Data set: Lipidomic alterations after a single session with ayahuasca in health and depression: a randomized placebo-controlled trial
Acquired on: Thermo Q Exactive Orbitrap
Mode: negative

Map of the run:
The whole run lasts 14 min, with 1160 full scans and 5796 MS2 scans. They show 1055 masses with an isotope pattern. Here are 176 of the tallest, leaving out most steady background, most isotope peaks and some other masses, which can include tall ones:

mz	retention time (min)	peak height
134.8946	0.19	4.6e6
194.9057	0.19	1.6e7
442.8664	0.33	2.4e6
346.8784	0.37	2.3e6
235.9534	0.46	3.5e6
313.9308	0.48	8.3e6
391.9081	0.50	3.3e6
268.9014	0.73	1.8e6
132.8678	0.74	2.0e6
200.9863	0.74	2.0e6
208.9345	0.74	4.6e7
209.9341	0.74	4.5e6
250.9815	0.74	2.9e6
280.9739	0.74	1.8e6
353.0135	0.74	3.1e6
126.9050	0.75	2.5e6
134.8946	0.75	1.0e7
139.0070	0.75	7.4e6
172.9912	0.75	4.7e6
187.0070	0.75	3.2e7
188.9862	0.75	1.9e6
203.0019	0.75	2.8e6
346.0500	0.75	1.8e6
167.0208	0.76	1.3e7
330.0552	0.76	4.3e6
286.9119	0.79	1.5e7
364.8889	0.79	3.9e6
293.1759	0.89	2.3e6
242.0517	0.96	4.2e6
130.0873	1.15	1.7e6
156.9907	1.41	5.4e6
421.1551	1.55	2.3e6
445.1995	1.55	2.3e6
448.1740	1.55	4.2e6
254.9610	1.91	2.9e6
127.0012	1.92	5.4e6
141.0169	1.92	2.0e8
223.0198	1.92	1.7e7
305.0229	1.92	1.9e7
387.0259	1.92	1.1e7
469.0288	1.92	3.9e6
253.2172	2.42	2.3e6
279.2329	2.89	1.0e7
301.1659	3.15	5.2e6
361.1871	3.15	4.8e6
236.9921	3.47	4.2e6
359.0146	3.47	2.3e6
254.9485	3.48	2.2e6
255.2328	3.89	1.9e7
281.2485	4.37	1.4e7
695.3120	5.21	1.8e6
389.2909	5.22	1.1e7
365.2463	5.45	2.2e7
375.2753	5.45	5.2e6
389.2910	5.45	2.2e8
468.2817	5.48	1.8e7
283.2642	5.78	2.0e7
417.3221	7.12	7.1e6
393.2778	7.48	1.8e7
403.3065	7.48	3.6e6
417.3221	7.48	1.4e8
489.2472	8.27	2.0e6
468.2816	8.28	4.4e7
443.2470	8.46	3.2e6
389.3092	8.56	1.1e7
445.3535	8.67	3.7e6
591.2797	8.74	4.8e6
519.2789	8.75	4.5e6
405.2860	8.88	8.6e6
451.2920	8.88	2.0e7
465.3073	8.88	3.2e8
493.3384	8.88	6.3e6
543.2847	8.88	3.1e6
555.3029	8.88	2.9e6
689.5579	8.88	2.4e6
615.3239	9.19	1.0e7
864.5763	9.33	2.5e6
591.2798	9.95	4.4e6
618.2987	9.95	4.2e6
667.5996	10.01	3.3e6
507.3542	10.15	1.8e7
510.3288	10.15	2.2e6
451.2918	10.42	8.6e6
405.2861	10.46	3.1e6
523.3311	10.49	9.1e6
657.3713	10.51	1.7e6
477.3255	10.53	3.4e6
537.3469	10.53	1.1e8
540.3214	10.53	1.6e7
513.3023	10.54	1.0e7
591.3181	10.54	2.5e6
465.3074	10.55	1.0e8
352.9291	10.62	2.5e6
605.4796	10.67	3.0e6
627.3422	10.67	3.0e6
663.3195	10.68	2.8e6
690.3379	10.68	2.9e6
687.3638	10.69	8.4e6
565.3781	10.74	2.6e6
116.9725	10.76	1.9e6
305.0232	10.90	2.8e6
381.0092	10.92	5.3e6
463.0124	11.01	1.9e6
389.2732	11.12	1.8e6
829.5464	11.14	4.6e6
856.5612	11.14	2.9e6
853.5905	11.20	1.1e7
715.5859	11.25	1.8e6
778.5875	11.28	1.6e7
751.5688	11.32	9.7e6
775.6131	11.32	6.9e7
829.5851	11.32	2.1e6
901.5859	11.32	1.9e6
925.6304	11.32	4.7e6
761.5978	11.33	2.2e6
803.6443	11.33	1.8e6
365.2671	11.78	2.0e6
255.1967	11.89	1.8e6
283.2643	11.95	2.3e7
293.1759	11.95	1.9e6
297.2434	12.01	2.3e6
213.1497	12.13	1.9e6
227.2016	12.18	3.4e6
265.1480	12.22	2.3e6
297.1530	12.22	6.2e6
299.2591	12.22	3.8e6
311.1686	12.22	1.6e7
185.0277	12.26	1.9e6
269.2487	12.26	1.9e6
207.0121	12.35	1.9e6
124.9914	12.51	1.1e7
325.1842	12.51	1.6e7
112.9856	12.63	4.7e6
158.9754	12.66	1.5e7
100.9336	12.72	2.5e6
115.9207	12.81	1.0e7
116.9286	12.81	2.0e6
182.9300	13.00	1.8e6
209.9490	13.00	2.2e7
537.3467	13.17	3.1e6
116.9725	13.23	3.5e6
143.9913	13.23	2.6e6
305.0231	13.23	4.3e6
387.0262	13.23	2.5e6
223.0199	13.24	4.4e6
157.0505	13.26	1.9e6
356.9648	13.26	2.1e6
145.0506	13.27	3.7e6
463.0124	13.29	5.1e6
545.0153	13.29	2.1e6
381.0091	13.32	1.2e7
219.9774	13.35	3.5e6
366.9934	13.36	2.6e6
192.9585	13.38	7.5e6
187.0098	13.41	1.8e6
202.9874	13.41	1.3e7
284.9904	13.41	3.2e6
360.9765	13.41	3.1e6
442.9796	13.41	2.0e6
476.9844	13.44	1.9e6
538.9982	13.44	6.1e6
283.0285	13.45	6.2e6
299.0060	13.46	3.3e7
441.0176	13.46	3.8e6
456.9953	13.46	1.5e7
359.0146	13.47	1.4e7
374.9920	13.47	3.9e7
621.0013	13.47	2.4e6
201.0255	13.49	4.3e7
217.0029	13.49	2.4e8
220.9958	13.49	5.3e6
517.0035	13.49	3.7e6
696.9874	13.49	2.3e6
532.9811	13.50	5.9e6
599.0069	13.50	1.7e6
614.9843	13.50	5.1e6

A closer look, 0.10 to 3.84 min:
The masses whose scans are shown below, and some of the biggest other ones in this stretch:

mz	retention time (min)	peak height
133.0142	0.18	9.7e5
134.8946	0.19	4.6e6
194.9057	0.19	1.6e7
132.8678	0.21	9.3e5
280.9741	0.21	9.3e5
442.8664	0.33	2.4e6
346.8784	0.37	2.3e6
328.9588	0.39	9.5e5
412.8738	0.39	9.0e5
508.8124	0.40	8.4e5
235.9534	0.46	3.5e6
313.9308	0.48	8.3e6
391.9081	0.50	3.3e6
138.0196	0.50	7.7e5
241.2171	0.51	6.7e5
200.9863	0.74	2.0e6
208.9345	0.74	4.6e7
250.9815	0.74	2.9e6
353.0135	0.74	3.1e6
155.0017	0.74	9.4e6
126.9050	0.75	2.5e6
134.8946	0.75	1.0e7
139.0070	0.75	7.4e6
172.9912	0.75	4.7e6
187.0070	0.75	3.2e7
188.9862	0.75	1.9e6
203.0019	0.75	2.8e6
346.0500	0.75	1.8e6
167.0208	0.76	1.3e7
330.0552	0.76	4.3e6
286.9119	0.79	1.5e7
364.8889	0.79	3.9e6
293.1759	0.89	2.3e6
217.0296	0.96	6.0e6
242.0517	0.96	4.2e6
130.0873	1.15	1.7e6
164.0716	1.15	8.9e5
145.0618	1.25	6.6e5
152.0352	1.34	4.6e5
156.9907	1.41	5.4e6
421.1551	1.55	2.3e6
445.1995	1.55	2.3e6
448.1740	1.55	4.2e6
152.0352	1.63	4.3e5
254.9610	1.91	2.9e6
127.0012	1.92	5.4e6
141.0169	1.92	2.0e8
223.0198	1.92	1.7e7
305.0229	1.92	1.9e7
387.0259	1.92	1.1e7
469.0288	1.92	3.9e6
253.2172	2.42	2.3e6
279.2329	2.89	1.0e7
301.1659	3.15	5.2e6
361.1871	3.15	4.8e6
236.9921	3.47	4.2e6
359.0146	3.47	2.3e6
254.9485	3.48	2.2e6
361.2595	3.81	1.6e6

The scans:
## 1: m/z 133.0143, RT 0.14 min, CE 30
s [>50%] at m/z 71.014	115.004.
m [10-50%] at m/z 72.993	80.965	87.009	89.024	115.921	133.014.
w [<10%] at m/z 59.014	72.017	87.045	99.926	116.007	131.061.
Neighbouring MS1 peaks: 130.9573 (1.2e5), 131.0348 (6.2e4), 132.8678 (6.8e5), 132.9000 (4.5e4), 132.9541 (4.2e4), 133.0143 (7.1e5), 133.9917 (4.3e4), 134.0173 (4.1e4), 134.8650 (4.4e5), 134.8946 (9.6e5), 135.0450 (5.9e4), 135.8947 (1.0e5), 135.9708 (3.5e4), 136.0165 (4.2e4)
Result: The ion is C4H5O5-.
Fragment ions: 71.014 = C3H3O2- (loss of CH2O3); 72.993 = C2HO3- (loss of C2H4O2); 87.009 = C3H3O3- (loss of CH2O2); 89.024 = C3H5O3- (loss of CO2); 115.004 = C4H3O4- (loss of H2O); 133.014 = C4H5O5- precursor

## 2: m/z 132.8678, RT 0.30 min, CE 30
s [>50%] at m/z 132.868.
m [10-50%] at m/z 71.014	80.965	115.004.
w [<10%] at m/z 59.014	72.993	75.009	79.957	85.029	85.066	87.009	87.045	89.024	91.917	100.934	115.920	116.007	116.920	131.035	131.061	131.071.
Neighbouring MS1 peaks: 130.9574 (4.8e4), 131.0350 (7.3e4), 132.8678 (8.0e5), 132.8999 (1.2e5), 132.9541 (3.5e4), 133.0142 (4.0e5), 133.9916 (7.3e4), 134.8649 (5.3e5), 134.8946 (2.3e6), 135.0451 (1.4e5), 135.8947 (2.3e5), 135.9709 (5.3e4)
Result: Formula: undetermined. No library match.

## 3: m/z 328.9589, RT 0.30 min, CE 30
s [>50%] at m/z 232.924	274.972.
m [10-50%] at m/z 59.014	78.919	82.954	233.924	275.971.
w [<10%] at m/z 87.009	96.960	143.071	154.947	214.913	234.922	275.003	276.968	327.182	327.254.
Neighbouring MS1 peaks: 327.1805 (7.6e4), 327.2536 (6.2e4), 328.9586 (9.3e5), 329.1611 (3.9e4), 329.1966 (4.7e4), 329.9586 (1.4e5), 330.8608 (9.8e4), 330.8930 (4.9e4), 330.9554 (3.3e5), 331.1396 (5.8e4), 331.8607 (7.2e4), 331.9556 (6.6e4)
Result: Reads as inorganic or metal-containing ion.

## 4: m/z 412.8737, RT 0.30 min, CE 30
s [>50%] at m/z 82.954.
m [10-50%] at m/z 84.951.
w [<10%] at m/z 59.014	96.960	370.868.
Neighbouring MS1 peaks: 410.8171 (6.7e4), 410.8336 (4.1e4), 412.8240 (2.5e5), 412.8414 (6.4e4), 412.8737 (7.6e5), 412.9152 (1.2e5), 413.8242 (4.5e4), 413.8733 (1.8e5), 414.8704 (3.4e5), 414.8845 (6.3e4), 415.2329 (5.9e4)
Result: Reads as inorganic or metal-containing ion.

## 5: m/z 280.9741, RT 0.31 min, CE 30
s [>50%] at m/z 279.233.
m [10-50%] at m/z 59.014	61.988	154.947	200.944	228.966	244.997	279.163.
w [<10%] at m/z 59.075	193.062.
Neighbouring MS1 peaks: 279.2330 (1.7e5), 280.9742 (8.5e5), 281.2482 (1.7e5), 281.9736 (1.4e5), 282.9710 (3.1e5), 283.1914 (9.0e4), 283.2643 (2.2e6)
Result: Losses from the precursor: HCl to 244.997. Small ions: 59.014 C2H3O2-. Formula: undetermined. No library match.

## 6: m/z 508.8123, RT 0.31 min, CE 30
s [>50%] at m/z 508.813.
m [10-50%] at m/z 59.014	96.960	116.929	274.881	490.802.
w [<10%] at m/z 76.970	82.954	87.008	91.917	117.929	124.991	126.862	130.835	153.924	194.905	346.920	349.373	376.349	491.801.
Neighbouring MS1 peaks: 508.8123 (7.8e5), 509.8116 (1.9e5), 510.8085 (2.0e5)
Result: Reads as inorganic or metal-containing ion.

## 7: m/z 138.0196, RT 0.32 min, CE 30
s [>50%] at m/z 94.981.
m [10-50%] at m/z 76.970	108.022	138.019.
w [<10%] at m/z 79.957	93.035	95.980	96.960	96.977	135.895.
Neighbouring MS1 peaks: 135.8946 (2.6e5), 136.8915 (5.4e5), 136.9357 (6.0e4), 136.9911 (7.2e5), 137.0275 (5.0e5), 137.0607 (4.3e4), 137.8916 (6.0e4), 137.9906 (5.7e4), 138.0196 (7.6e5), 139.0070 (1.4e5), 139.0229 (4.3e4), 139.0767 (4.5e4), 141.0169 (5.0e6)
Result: The ion is C6H4NO3-.

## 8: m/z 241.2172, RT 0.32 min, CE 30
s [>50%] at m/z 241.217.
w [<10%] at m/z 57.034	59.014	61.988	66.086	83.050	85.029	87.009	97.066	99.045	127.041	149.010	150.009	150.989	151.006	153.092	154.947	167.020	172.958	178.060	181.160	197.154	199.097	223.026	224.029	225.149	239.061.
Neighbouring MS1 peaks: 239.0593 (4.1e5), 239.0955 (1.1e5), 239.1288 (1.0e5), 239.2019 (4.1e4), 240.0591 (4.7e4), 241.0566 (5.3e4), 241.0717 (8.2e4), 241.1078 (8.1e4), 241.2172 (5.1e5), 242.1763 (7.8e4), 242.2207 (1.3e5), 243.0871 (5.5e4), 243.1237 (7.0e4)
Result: Best ion formula, uncertain: C15H29O2-.

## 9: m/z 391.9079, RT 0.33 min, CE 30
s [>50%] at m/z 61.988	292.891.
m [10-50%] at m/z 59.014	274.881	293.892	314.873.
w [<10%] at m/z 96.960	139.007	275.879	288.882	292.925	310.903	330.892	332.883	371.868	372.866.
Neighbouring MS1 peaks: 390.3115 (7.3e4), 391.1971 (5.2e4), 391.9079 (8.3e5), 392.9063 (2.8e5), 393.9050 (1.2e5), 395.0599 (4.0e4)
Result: Reads as inorganic or metal-containing ion.

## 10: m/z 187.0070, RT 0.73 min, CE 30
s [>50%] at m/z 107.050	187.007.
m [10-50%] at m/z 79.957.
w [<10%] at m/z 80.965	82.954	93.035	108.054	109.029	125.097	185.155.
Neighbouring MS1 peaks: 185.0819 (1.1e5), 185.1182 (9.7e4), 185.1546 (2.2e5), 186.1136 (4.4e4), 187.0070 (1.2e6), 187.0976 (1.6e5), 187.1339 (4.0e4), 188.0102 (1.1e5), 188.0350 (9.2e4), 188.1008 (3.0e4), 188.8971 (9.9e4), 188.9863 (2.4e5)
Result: [M-H]- of C7H8O4S, probably p-Cresol sulfate, Cc1ccc(OS(=O)(=O)O)cc1.
Fragment ions: 80.965 = HO3S- (loss of C7H6O); 93.035 = C6H5O- (loss of CH2O3S); 107.050 = C7H7O- (piece *Oc1ccc(C)cc1); 187.007 = C7H7O4S- precursor
Structure candidates for C7H8O4S [M-H]-, most likely first: p-Cresol sulfate, Cc1ccc(OS(=O)(=O)O)cc1, p=0.73; o-cresol sulfate, Cc1ccccc1OS(=O)(=O)O, p=0.05; not listed, p=0.22

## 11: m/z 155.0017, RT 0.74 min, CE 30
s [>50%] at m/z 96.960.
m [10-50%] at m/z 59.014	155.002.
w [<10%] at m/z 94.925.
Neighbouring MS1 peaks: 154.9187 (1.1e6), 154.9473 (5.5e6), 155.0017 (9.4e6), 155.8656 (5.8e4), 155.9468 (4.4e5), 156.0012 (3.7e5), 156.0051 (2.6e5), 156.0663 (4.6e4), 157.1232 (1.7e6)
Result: Formula C3H8O5S ([M-H]-), rings plus double bonds: 0. No structure assigned.
Fragment ions: 59.014 = C2H3O2- (loss of CH4O3S); 96.960 = HO4S- (loss of C3H6O); 155.002 = C3H7O5S- precursor

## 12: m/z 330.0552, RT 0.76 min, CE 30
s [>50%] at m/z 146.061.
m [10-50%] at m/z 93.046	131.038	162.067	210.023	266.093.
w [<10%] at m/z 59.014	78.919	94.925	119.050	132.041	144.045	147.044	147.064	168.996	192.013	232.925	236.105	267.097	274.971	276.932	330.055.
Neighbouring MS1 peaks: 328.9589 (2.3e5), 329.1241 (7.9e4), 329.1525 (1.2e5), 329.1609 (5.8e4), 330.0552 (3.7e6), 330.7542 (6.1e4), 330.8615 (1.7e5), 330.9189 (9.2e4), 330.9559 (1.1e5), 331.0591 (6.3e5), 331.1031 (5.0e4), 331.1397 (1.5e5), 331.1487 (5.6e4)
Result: Piroxicam, C15H13N3O4S, [M-H]-, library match (level 2). SMILES CN1C(C(O)=Nc2ccccn2)=C(O)c2ccccc2S1(=O)=O Could also be CN1C(C(=O)Nc2ccccn2)C(=O)c2ccccc2S1(=O)=O.
Fragment ions: 93.046 = C5H5N2-; 119.050 = C8H7O-; 131.038 = C8H5NO-•; 144.045 = C9H6NO- (loss of C6H6N2O3S); 146.061 = C9H8NO- (loss of C6H4N2O3S); 147.044 = C9H7O2- (loss of C6H5N3O2S); 162.067 = C8H8N3O- (loss of C7H4O3S); 168.996 = C7H5O3S- (loss of C8H7N3O); 192.013 = C9H6NO2S- (loss of C6H6N2O2); 210.023 = C9H8NO3S- (loss of C6H4N2O); 266.093 = C15H12N3O2- (loss of O2S); 330.055 = C15H12N3O4S- precursor

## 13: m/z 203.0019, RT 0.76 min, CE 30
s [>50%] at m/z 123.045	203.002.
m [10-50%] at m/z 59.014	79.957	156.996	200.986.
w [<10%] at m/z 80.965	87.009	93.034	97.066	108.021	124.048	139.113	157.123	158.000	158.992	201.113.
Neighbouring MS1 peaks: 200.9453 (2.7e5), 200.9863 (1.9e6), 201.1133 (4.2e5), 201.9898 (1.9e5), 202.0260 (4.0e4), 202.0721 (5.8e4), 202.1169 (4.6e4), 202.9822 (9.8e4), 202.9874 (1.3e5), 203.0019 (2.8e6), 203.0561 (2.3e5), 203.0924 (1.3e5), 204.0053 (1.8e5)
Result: The ion is C7H7O5S-.
Fragment ions: 59.014 = C2H3O2- (loss of C5H4O3S); 123.045 = C7H7O2- (loss of SO3); 156.996 = C6H5O3S- (loss of CH2O2); 203.002 = C7H7O5S- precursor

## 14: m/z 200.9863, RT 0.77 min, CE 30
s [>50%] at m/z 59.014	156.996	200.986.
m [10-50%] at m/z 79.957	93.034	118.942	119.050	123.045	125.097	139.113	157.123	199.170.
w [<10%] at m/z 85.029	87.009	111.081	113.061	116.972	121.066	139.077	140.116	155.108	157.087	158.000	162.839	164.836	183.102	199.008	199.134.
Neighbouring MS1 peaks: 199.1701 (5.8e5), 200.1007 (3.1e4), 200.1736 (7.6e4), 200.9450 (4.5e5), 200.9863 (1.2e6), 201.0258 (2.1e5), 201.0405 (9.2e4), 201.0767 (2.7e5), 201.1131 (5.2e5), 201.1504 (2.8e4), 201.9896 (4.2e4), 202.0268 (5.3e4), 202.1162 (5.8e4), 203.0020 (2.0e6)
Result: Ion C7H5O5S-, likely [M-H]- of C7H6O5S; structure open. The spectrum may be mixed.

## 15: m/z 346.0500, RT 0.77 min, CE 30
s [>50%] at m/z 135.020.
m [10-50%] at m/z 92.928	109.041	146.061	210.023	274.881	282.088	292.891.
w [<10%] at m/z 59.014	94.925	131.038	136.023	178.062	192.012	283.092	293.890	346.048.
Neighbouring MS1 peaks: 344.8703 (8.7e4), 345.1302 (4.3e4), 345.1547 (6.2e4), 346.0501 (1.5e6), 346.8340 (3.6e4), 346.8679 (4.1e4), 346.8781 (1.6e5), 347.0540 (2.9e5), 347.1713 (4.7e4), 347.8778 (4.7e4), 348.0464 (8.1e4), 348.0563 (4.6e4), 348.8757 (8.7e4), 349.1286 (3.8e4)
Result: Ion C15H12N3O5S-, likely [M-H]- of C15H13N3O5S; structure open. Class: Benzothiazines.
Fragment ions: 59.014 = C2H3O2-; 109.041 = C5H5N2O-; 146.061 = C9H8NO- (loss of C6H4N2O4S); 178.062 = C8H8N3O2- (loss of C7H4O3S); 192.012 = C9H6NO2S- (loss of C6H6N2O3); 210.023 = C9H8NO3S- (loss of C6H4N2O2); 282.088 = C15H12N3O3- (loss of O2S); 346.048 = C15H12N3O5S- precursor
Structure candidates for C15H13N3O5S [M-H]-, most likely first: 5'-Hydroxypiroxicam, CN1C(C(=O)Nc2ccc(O)cn2)=C(O)c2ccccc2S1(=O)=O, p=0.40; CN1C(C(=O)Nc2ncccc2O)=C(O)c2ccccc2S1(=O)=O, p=0.31; CN1C(C(=O)N=c2ccccn2O)=C(O)c2ccccc2S1(=O)=O, p=0.07; not listed, p=0.22

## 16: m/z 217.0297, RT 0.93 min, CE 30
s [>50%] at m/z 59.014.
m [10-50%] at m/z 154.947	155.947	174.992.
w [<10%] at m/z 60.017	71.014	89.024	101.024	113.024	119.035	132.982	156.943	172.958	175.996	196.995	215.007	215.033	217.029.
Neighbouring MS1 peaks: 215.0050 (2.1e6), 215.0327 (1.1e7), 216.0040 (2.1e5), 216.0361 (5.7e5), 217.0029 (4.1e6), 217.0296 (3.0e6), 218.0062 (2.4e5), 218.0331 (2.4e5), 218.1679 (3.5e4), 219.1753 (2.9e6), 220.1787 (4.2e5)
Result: Small ions: 89.024 C3H5O3-, 71.014 C3H3O2-, 59.014 C2H3O2-. Formula: undetermined. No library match. The spectrum may be mixed.

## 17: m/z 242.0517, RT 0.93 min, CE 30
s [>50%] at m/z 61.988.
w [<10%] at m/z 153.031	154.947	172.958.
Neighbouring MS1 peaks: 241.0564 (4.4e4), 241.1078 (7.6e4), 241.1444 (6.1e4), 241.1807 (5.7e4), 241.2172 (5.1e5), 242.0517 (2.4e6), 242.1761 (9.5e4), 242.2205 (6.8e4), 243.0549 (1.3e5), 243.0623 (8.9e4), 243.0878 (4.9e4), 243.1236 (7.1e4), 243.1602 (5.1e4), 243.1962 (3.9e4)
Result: Formula only (level 4): ion C6H12NO9-; adduct uncertain.

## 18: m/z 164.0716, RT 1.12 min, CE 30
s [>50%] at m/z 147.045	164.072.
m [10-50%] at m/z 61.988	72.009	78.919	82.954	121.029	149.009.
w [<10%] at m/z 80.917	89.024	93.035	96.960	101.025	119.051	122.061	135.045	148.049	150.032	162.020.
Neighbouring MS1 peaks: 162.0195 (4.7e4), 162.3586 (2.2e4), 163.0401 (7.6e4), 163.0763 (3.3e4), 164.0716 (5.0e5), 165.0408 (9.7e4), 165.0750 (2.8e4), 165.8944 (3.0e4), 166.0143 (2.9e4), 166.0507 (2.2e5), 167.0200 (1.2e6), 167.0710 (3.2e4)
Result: The ion is C9H10NO2-.
Fragment ions: 72.009 = C2H2NO2- (loss of C7H8); 119.051 = C8H7O- (loss of CH3NO); 121.029 = C7H5O2- (loss of C2H5N); 135.045 = C8H7O2- (loss of CH3N); 147.045 = C9H7O2- (loss of NH3); 164.072 = C9H10NO2- precursor

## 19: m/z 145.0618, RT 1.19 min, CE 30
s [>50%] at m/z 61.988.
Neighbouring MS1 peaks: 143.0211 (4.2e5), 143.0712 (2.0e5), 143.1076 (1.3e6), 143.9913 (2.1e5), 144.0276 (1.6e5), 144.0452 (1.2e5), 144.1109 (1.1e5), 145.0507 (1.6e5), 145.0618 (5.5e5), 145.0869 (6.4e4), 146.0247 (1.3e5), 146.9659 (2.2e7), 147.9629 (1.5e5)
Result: The ion is C5H9N2O3-.

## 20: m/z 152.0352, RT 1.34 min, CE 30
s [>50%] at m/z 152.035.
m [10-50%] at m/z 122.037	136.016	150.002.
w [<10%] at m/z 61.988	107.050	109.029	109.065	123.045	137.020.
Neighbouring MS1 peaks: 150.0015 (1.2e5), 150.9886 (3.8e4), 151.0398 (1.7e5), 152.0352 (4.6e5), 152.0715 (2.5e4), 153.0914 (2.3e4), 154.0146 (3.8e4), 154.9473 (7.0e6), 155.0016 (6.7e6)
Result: The ion is C7H6NO3-.
Fragment ions: 109.029 = C6H5O2- (loss of HNCO); 136.016 = C7H4O3-•; 152.035 = C7H6NO3- precursor

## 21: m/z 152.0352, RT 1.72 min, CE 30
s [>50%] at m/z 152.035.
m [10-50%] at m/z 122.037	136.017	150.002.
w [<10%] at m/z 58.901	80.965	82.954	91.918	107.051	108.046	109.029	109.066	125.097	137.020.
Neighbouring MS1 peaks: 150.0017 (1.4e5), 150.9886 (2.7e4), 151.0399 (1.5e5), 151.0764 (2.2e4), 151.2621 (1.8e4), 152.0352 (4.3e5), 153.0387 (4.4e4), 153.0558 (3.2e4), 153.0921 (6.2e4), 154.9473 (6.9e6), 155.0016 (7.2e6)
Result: The ion is C7H6NO3-.
Fragment ions: 108.046 = C6H6NO- (loss of CO2); 109.029 = C6H5O2- (loss of HNCO); 136.017 = C7H4O3-•; 152.035 = C7H6NO3- precursor

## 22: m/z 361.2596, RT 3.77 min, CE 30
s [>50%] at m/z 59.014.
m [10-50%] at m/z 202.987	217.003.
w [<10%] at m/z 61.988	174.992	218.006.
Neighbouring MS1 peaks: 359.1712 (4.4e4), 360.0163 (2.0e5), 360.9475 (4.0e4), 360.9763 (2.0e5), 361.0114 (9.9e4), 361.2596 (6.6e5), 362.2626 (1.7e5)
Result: The ion is C19H37O6-.
Fragment ions: 59.014 = C2H3O2-

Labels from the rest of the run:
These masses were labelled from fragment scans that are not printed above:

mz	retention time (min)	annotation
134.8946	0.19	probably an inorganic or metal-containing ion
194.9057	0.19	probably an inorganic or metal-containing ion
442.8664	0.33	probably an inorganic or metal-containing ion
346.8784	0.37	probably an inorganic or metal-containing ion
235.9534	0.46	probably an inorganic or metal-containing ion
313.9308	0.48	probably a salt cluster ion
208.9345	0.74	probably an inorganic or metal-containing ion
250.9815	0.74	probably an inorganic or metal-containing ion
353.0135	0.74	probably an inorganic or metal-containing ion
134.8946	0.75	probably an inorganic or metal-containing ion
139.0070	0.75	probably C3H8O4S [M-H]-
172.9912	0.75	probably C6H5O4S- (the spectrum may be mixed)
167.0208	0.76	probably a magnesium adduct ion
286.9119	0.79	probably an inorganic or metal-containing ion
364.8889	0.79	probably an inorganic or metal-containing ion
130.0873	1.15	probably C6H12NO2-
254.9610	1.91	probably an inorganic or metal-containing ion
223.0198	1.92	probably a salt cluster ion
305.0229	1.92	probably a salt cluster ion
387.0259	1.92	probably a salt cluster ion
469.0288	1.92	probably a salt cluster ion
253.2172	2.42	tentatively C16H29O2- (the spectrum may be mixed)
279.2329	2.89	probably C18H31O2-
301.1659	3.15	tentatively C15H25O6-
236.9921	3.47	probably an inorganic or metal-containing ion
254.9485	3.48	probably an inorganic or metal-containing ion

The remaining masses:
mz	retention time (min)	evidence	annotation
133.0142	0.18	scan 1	C4H5O5-
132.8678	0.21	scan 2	unknown
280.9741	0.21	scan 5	unknown
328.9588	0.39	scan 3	probably an inorganic or metal-containing ion
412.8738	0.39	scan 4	probably an inorganic or metal-containing ion
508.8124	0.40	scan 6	probably an inorganic or metal-containing ion
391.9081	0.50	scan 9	probably an inorganic or metal-containing ion
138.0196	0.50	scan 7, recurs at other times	probably C6H4NO3- (perhaps background, or a peak's tail)
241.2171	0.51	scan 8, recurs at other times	tentatively C15H29O2- (perhaps background, or a peak's tail)
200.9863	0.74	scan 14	probably C7H6O5S [M-H]- (the spectrum may be mixed)
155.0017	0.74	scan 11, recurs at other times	probably C3H8O5S [M-H]- (perhaps background, or a peak's tail)
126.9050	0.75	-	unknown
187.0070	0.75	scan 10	likely p-Cresol sulfate, C7H8O4S [M-H]-
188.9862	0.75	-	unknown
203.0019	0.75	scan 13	C7H7O5S-
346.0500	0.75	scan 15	probably C15H13N3O5S [M-H]-
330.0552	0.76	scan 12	putatively Piroxicam or an isomer, C15H13N3O4S [M-H]-
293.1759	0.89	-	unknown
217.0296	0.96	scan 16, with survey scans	probably an isotope peak of 215.0327
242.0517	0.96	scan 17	C6H12NO9-
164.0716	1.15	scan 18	C9H10NO2-
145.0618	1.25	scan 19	C5H9N2O3-
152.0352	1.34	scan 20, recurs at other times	C7H6NO3- (perhaps background, or a peak's tail)
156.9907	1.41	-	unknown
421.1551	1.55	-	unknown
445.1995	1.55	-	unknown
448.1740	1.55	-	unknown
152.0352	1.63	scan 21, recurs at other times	C7H6NO3- (perhaps background, or a peak's tail)
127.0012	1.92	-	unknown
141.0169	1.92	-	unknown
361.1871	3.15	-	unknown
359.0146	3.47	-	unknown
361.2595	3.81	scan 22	C19H37O6-